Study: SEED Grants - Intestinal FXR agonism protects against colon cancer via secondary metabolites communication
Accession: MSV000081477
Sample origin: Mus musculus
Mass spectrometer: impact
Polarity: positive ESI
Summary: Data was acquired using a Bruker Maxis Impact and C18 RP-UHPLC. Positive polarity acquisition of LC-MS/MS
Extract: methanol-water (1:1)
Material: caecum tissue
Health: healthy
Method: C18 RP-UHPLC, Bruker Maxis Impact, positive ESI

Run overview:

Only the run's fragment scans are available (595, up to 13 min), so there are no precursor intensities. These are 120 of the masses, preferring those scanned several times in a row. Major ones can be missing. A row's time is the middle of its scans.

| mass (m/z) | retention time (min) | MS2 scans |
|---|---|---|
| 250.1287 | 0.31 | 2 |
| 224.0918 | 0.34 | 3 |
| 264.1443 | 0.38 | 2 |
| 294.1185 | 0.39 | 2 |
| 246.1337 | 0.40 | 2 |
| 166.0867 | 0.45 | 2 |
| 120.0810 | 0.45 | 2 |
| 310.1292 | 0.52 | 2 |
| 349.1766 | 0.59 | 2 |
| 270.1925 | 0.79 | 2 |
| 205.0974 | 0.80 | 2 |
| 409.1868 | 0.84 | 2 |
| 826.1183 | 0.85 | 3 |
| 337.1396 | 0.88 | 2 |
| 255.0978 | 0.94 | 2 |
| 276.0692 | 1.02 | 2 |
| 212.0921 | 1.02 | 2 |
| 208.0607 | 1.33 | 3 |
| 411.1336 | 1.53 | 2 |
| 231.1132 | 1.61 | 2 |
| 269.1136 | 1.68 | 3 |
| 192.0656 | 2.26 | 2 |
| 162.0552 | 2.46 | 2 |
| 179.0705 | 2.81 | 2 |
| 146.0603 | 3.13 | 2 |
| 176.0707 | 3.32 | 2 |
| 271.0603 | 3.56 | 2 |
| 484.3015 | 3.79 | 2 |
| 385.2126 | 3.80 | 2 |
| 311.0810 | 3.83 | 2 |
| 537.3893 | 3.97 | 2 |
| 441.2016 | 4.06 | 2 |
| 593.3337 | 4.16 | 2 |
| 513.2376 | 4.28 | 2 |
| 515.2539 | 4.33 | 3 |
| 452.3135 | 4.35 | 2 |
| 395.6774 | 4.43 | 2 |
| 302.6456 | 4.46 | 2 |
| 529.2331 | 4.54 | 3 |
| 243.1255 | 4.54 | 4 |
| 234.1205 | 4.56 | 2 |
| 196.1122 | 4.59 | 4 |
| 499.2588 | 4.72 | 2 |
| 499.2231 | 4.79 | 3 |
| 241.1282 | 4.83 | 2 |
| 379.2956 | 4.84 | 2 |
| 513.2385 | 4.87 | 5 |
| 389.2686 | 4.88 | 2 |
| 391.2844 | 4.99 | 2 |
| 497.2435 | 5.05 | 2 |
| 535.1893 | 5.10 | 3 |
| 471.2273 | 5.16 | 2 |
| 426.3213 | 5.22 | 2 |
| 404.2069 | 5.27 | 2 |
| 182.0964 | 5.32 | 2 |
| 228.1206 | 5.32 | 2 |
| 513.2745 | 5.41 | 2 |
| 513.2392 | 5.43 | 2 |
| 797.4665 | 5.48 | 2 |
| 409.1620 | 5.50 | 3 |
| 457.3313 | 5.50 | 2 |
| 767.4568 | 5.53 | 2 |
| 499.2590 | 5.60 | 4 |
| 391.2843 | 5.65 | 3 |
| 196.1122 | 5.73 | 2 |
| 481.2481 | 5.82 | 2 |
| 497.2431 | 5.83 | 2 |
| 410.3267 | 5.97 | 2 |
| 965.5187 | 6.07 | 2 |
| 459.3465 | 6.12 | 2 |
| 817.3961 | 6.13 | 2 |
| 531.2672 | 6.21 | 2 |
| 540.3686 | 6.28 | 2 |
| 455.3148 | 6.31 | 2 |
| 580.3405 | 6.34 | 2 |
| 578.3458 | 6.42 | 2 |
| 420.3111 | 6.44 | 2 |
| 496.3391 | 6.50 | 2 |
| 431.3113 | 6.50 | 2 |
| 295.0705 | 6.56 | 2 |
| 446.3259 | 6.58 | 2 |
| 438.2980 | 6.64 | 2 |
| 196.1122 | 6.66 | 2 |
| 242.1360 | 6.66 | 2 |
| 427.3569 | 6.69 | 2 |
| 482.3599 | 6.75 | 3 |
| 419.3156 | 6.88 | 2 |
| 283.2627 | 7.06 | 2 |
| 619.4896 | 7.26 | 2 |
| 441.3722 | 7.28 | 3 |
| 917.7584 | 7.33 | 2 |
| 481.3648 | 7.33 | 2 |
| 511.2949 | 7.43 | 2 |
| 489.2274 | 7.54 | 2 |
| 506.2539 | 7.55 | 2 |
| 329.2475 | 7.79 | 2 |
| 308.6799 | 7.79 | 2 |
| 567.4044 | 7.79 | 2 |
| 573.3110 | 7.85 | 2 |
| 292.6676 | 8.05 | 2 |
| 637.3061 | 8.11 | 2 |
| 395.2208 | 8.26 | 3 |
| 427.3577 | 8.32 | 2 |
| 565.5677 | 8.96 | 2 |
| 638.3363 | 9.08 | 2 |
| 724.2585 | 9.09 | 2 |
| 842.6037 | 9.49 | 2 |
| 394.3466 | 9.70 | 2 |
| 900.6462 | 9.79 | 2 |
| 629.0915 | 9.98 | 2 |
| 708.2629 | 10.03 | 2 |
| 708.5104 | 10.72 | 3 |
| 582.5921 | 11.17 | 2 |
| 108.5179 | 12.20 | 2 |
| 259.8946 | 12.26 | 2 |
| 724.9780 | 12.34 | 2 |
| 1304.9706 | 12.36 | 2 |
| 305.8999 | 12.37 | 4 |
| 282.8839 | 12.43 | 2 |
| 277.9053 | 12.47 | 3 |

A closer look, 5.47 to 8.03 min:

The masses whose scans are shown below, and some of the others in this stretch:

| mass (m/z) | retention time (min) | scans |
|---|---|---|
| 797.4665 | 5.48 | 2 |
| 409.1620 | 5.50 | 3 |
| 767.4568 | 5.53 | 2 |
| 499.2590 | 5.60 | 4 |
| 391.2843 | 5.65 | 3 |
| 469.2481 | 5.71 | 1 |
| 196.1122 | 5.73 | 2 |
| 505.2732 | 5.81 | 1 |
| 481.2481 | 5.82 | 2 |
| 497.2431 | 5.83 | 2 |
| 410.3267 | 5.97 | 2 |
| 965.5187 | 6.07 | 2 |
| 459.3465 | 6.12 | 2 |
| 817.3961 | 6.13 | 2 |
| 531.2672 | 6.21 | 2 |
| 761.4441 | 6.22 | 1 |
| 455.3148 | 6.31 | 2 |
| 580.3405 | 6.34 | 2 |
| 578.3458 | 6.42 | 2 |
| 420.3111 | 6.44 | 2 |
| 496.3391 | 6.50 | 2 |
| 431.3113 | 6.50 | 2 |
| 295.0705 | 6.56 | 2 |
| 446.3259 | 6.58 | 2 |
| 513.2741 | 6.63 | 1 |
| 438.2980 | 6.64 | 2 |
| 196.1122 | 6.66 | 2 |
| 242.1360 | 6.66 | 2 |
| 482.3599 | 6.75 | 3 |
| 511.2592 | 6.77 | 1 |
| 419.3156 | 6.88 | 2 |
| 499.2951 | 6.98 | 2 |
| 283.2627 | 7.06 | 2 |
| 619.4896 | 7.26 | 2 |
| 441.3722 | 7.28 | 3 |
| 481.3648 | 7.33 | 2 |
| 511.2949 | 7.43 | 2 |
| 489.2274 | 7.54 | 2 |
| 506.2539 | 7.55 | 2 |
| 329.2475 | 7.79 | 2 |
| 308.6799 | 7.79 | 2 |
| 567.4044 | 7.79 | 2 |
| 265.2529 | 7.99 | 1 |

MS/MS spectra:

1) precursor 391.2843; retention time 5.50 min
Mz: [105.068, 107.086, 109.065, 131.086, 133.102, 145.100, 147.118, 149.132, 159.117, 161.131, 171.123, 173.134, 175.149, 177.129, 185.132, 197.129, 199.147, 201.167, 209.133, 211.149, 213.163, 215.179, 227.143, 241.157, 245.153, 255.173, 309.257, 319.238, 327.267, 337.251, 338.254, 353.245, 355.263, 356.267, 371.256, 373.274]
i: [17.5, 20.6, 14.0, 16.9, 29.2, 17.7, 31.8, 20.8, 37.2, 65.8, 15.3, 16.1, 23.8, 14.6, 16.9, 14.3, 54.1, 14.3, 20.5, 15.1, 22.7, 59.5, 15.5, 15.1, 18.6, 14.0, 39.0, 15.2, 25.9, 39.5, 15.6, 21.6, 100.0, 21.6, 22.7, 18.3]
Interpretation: Ion formula C24H39O4+; adduct and structure open. Possibly formed in the source.

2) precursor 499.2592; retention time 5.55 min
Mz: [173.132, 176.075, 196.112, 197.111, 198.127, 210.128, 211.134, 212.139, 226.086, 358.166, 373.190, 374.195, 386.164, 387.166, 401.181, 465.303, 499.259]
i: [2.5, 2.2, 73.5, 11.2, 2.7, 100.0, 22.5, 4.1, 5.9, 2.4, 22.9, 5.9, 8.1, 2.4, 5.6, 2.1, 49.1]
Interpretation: Ion C31H35N2O4+, likely [M+H]+ of C31H34N2O4; structure open. (p = 0.84).
Assigned peaks:
- 499.259 C31H35N2O4+ precursor
- 373.190 C24H25N2O2+ loss of C7H10O2
- 226.086 C14H12NO2+
- 210.128 C15H16N+
- 196.112 C14H14N+
Structure candidates for C31H34N2O4 [M+H]+, most likely first:
- CN(C)c1ccc(-c2ccc(CN(C(=O)C3CCCCC3)c3cccc(C=CC(=O)OO)c3)cc2)cc1 (in silico): 0.11
- COC(=O)C=Cc1cccc(N(Cc2ccc(-c3ccc(N(C)C)cc3)cc2)C(=O)C2CCOCC2)c1: 0.07
- none of these: 0.82

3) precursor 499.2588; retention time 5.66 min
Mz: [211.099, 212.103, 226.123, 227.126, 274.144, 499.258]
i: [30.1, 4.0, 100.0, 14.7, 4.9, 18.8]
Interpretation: Best ion formula, uncertain: C31H35N2O4+. (p = 0.62).
Assigned peaks:
- 499.258 C31H35N2O4+ precursor
- 274.144 C16H20NO3+
- 226.123 C15H16NO+
- 211.099 C14H13NO+•

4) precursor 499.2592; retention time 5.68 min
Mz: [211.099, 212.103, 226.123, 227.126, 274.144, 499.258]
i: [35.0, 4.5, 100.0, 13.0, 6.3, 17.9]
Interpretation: Best ion formula, uncertain: C31H35N2O4+. (p = 0.62).
Assigned peaks:
- 499.258 C31H35N2O4+ precursor
- 274.144 C16H20NO3+
- 226.123 C15H16NO+
- 211.099 C14H13NO+•

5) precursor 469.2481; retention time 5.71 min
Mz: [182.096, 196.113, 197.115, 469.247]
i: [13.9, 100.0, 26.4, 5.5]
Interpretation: [M+H]+ of C30H32N2O3; a weak lead is O=C(O)C=Cc1cccc(N(Cc2ccc(NCc3ccccc3)cc2)C(=O)C2CCCCC2)c1 or something close to it. (p = 0.51). Class: Benzene and substituted derivatives.
Assigned peaks:
- 469.247 C30H33N2O3+ precursor
- 196.113 C14H14N+
- 182.096 C13H12N+

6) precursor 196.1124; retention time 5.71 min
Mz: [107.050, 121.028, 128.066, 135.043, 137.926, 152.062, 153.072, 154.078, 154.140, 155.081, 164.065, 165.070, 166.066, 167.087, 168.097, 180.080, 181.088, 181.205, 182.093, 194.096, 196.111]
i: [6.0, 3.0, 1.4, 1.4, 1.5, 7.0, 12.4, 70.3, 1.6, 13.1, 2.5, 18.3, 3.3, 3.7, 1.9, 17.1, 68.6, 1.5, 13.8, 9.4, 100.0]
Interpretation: Ion C14H14N+, likely [M+H]+ of C14H13N; structure open. This scan alone may not settle the call. (p = 0.78).
Assigned peaks:
- 196.111 C14H14N+ precursor
- 181.088 C13H11N+•
- 180.080 C13H10N+ loss of CH4
- 166.066 C12H8N+ loss of C2H6
- 165.070 C13H9+ loss of CH5N
- 154.078 C12H10+•
- 152.062 C12H8+•

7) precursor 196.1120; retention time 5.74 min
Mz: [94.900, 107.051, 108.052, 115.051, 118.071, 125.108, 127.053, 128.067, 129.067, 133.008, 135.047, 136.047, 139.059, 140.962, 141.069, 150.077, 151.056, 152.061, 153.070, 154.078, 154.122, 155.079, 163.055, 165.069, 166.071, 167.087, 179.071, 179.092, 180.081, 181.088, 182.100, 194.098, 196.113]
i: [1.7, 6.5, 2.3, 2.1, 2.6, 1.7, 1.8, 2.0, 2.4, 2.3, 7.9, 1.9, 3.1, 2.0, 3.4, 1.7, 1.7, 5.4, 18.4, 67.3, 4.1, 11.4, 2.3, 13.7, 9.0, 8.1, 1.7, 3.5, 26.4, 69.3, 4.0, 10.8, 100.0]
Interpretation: Ion C14H14N+, likely [M+H]+ of C14H13N; structure open. This scan alone may not settle the call. (p = 0.78).
Assigned peaks:
- 196.113 C14H14N+ precursor
- 181.088 C13H11N+•
- 180.081 C13H10N+ loss of CH4
- 167.087 C13H11+ loss of CH3N
- 165.069 C13H9+ loss of CH5N
- 154.078 C12H10+•
- 153.070 C12H9+ loss of C2H5N

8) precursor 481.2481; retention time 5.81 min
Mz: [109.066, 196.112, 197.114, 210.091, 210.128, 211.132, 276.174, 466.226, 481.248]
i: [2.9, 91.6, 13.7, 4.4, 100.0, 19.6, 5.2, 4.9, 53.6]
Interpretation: Best ion formula, uncertain: C31H33N2O3+. (p = 0.62).
Assigned peaks:
- 481.248 C31H33N2O3+ precursor
- 276.174 C20H22N+
- 210.128 C15H16N+
- 210.091 C14H12NO+
- 196.112 C14H14N+

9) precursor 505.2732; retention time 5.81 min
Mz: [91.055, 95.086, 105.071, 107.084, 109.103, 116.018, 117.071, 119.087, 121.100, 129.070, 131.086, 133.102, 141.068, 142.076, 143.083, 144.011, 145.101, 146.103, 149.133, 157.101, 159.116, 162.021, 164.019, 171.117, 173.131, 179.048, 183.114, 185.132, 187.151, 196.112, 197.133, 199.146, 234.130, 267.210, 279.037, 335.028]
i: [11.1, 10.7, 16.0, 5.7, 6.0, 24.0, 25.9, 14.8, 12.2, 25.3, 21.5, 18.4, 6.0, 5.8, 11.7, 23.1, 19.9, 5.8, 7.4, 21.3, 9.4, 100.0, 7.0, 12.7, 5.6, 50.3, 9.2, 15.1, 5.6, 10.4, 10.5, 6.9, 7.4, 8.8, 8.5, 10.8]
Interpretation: Best ion formula, uncertain: C27H41N2O5S+. (p = 0.57).
Assigned peaks:
- 267.210 C20H27+
- 197.133 C15H17+
- 196.112 C14H14N+
- 187.151 C11H23S+
- 185.132 C14H17+
- 171.117 C13H15+
- 159.116 C12H15+
- 157.101 C12H13+
- 149.133 C11H17+
- 145.101 C11H13+
- 144.011 C5H6NO2S+
- 131.086 C10H11+
- 129.070 C10H9+
- 117.071 C9H9+
- 105.071 C8H9+
- 95.086 C7H11+
- 91.055 C7H7+

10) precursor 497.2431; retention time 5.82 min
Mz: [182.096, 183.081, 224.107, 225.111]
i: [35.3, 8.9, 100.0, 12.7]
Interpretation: Tentative formulas, best first: C31H33N2O4+, score 0.44. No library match.

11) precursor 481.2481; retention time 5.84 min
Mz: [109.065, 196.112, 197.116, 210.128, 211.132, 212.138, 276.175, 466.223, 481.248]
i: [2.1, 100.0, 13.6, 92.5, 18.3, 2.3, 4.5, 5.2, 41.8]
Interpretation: Best ion formula, uncertain: C31H33N2O3+. (p = 0.62).
Assigned peaks:
- 481.248 C31H33N2O3+ precursor
- 276.175 C20H22N+
- 210.128 C15H16N+
- 196.112 C14H14N+

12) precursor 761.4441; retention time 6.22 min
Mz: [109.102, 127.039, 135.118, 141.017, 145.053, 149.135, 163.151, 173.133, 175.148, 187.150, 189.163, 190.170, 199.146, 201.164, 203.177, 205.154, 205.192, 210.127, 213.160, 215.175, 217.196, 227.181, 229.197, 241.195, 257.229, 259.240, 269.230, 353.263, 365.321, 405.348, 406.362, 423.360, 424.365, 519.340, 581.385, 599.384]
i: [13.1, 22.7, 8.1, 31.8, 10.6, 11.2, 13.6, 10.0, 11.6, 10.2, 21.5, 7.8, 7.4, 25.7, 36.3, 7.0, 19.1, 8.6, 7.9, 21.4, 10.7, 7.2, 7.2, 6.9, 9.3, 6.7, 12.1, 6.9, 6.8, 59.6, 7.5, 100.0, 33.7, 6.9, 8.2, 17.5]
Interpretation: Best ion formula, uncertain: C40H66NaO12+. (p = 0.80).
Assigned peaks:
- 423.360 C28H48NaO+
- 365.321 C27H41+
- 241.195 C18H25+
- 201.164 C15H21+
- 189.163 C14H21+
- 175.148 C13H19+
- 173.133 C13H17+
- 127.039 C6H7O3+
- 109.102 C8H13+

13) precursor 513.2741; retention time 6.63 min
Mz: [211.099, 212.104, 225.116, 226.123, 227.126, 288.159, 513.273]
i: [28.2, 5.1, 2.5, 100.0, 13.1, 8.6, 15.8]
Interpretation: Ion C32H37N2O4+, likely [M+H]+ of C32H36N2O4; structure open. (p = 0.78).
Assigned peaks:
- 513.273 C32H37N2O4+ precursor
- 288.159 C17H22NO3+
- 226.123 C15H16NO+
- 211.099 C14H13NO+•

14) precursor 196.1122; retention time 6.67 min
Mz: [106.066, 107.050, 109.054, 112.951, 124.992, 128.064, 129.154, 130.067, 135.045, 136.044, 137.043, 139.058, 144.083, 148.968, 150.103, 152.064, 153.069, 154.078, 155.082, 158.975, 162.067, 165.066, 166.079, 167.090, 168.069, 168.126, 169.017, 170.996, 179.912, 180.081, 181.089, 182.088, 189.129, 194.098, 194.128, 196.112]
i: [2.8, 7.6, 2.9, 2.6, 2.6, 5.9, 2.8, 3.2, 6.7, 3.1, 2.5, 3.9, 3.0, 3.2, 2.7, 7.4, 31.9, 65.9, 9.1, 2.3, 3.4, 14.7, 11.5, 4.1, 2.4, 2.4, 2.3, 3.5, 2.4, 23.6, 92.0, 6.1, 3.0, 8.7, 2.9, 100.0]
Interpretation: Best ion formula, uncertain: C14H14N+. This spectrum alone may not be enough to confirm it. (p = 0.82).
Assigned peaks:
- 196.112 C14H14N+ precursor
- 181.089 C13H11N+•
- 180.081 C13H10N+ loss of CH4
- 166.079 C13H10+•
- 154.078 C12H10+•
- 153.069 C12H9+ loss of C2H5N

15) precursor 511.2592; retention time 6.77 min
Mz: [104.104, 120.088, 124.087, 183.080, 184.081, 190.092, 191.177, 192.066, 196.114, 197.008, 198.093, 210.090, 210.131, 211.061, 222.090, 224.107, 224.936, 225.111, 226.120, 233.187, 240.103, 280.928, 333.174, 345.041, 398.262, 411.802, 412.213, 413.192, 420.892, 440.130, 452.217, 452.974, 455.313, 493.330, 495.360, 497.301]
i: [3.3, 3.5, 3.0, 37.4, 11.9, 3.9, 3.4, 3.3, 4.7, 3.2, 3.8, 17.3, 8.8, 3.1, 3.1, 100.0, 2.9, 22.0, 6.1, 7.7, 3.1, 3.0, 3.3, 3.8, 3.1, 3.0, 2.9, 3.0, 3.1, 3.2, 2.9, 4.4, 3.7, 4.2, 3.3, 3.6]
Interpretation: Best ion formula, uncertain: C32H35N2O4+. (p = 0.63).
Assigned peaks:
- 224.107 C15H14NO+
- 210.090 C11H14O4+•
- 183.080 C13H11O+
Structure candidates for C32H34N2O4 [M+H]+, most likely first:
- COC(=O)C=Cc1cccc(N(Cc2ccc(-c3ccc4c(c3)OCCN4)cc2)C(=O)C2CCCCC2)c1: 0.40
- none of these: 0.60

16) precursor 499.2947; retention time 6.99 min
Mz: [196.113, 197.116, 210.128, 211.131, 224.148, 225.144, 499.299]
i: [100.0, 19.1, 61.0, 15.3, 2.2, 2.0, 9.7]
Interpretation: Best ion formula, uncertain: C32H39N2O3+. (p = 0.71).
Assigned peaks:
- 499.299 C32H39N2O3+ precursor
- 210.128 C15H16N+
- 196.113 C14H14N+

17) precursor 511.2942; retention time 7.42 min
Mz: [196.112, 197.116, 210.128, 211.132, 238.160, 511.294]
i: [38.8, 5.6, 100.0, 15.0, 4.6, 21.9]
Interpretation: [M+H]+ of C33H38N2O3; best candidate, uncertain: CCOC(=O)C=Cc1cccc(N(Cc2ccc(-c3ccc(N(C)C)cc3)cc2)C(=O)C2CCCCC2)c1. (p = 0.53).
Assigned peaks:
- 511.294 C33H39N2O3+ precursor
- 238.160 C17H20N+
- 210.128 C15H16N+
- 196.112 C14H14N+
Structure candidates for C33H38N2O3 [M+H]+, most likely first:
- CCOC(=O)C=Cc1cccc(N(Cc2ccc(-c3ccc(N(C)C)cc3)cc2)C(=O)C2CCCCC2)c1: 0.53
- none of these: 0.47

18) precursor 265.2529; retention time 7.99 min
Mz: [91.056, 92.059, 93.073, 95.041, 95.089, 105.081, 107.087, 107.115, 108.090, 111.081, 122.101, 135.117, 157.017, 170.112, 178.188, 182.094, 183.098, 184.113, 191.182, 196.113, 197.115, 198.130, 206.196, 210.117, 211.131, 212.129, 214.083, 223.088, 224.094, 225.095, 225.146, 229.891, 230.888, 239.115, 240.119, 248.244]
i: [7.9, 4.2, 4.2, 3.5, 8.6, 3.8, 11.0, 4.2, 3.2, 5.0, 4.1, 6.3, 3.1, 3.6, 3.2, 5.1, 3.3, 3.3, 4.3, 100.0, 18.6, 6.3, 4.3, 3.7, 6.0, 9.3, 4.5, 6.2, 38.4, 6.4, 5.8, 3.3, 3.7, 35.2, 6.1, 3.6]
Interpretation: Ion formula C18H33O+; adduct and structure open. This scan alone may not settle the call. Much of the strong signal is not assigned to this ion.

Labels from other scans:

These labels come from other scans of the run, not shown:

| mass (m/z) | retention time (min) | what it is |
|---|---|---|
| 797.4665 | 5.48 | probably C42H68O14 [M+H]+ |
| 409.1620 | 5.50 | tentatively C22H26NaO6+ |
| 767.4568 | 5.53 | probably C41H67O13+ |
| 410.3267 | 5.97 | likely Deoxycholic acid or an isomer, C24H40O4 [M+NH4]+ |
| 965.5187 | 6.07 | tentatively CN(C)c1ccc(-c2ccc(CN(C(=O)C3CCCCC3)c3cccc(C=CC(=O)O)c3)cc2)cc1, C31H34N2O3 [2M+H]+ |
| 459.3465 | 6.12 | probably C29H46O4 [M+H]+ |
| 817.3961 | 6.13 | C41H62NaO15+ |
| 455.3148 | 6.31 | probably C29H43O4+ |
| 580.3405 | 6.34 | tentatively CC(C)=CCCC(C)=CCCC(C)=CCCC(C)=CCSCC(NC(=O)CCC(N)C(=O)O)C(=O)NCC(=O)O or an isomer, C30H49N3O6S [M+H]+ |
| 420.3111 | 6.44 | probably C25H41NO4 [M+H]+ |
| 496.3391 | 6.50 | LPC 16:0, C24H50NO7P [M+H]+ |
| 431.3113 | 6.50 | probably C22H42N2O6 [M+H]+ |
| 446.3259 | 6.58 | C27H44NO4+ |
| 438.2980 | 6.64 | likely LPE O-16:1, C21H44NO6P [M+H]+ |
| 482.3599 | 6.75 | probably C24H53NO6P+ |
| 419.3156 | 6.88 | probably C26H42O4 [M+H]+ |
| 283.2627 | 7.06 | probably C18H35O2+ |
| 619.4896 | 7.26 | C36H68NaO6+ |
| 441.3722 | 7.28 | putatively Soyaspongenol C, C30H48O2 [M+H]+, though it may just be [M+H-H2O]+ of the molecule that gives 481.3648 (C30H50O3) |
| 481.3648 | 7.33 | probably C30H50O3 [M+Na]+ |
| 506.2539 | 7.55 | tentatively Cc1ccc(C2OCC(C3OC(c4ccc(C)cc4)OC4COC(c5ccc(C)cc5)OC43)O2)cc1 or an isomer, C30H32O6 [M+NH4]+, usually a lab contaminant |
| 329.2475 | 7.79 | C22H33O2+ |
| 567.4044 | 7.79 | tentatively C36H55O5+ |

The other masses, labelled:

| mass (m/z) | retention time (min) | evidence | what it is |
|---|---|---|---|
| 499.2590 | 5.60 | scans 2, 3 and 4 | probably C31H34N2O4 [M+H]+ |
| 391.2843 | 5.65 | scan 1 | probably C24H39O4+ |
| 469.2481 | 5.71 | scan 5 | tentatively O=C(O)C=Cc1cccc(N(Cc2ccc(NCc3ccccc3)cc2)C(=O)C2CCCCC2)c1 or an isomer, C30H32N2O3 [M+H]+ |
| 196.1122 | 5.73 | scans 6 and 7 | probably C14H13N [M+H]+ |
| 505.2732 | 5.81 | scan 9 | tentatively C27H41N2O5S+ |
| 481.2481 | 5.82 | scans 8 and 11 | tentatively C31H33N2O3+ |
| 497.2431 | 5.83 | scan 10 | unknown |
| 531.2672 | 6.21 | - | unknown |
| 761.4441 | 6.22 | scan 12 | tentatively C40H66NaO12+ |
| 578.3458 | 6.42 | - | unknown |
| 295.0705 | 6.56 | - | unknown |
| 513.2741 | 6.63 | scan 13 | probably C32H36N2O4 [M+H]+ |
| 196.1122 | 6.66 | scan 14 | tentatively C14H14N+ |
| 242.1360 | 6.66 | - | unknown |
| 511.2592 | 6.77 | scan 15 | tentatively C32H35N2O4+ |
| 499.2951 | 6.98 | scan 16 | tentatively C32H39N2O3+ |
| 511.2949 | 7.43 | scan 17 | tentatively CCOC(=O)C=Cc1cccc(N(Cc2ccc(-c3ccc(N(C)C)cc3)cc2)C(=O)C2CCCCC2)c1, C33H38N2O3 [M+H]+ |
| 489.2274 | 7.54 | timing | probably [M+H]+ of the molecule that gives 506.2539 (C30H32O6), usually a lab contaminant |
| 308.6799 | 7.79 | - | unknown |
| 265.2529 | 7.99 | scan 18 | probably C18H33O+ (the spectrum may be mixed) |

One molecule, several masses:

- At 7.55 min, 2 masses probably come from one molecule, tentatively Cc1ccc(C2OCC(C3OC(c4ccc(C)cc4)OC4COC(c5ccc(C)cc5)OC43)O2)cc1 or an isomer (C30H32O6), usually a lab contaminant: 506.2539 [M+NH4]+ and 489.2274 [M+H]+.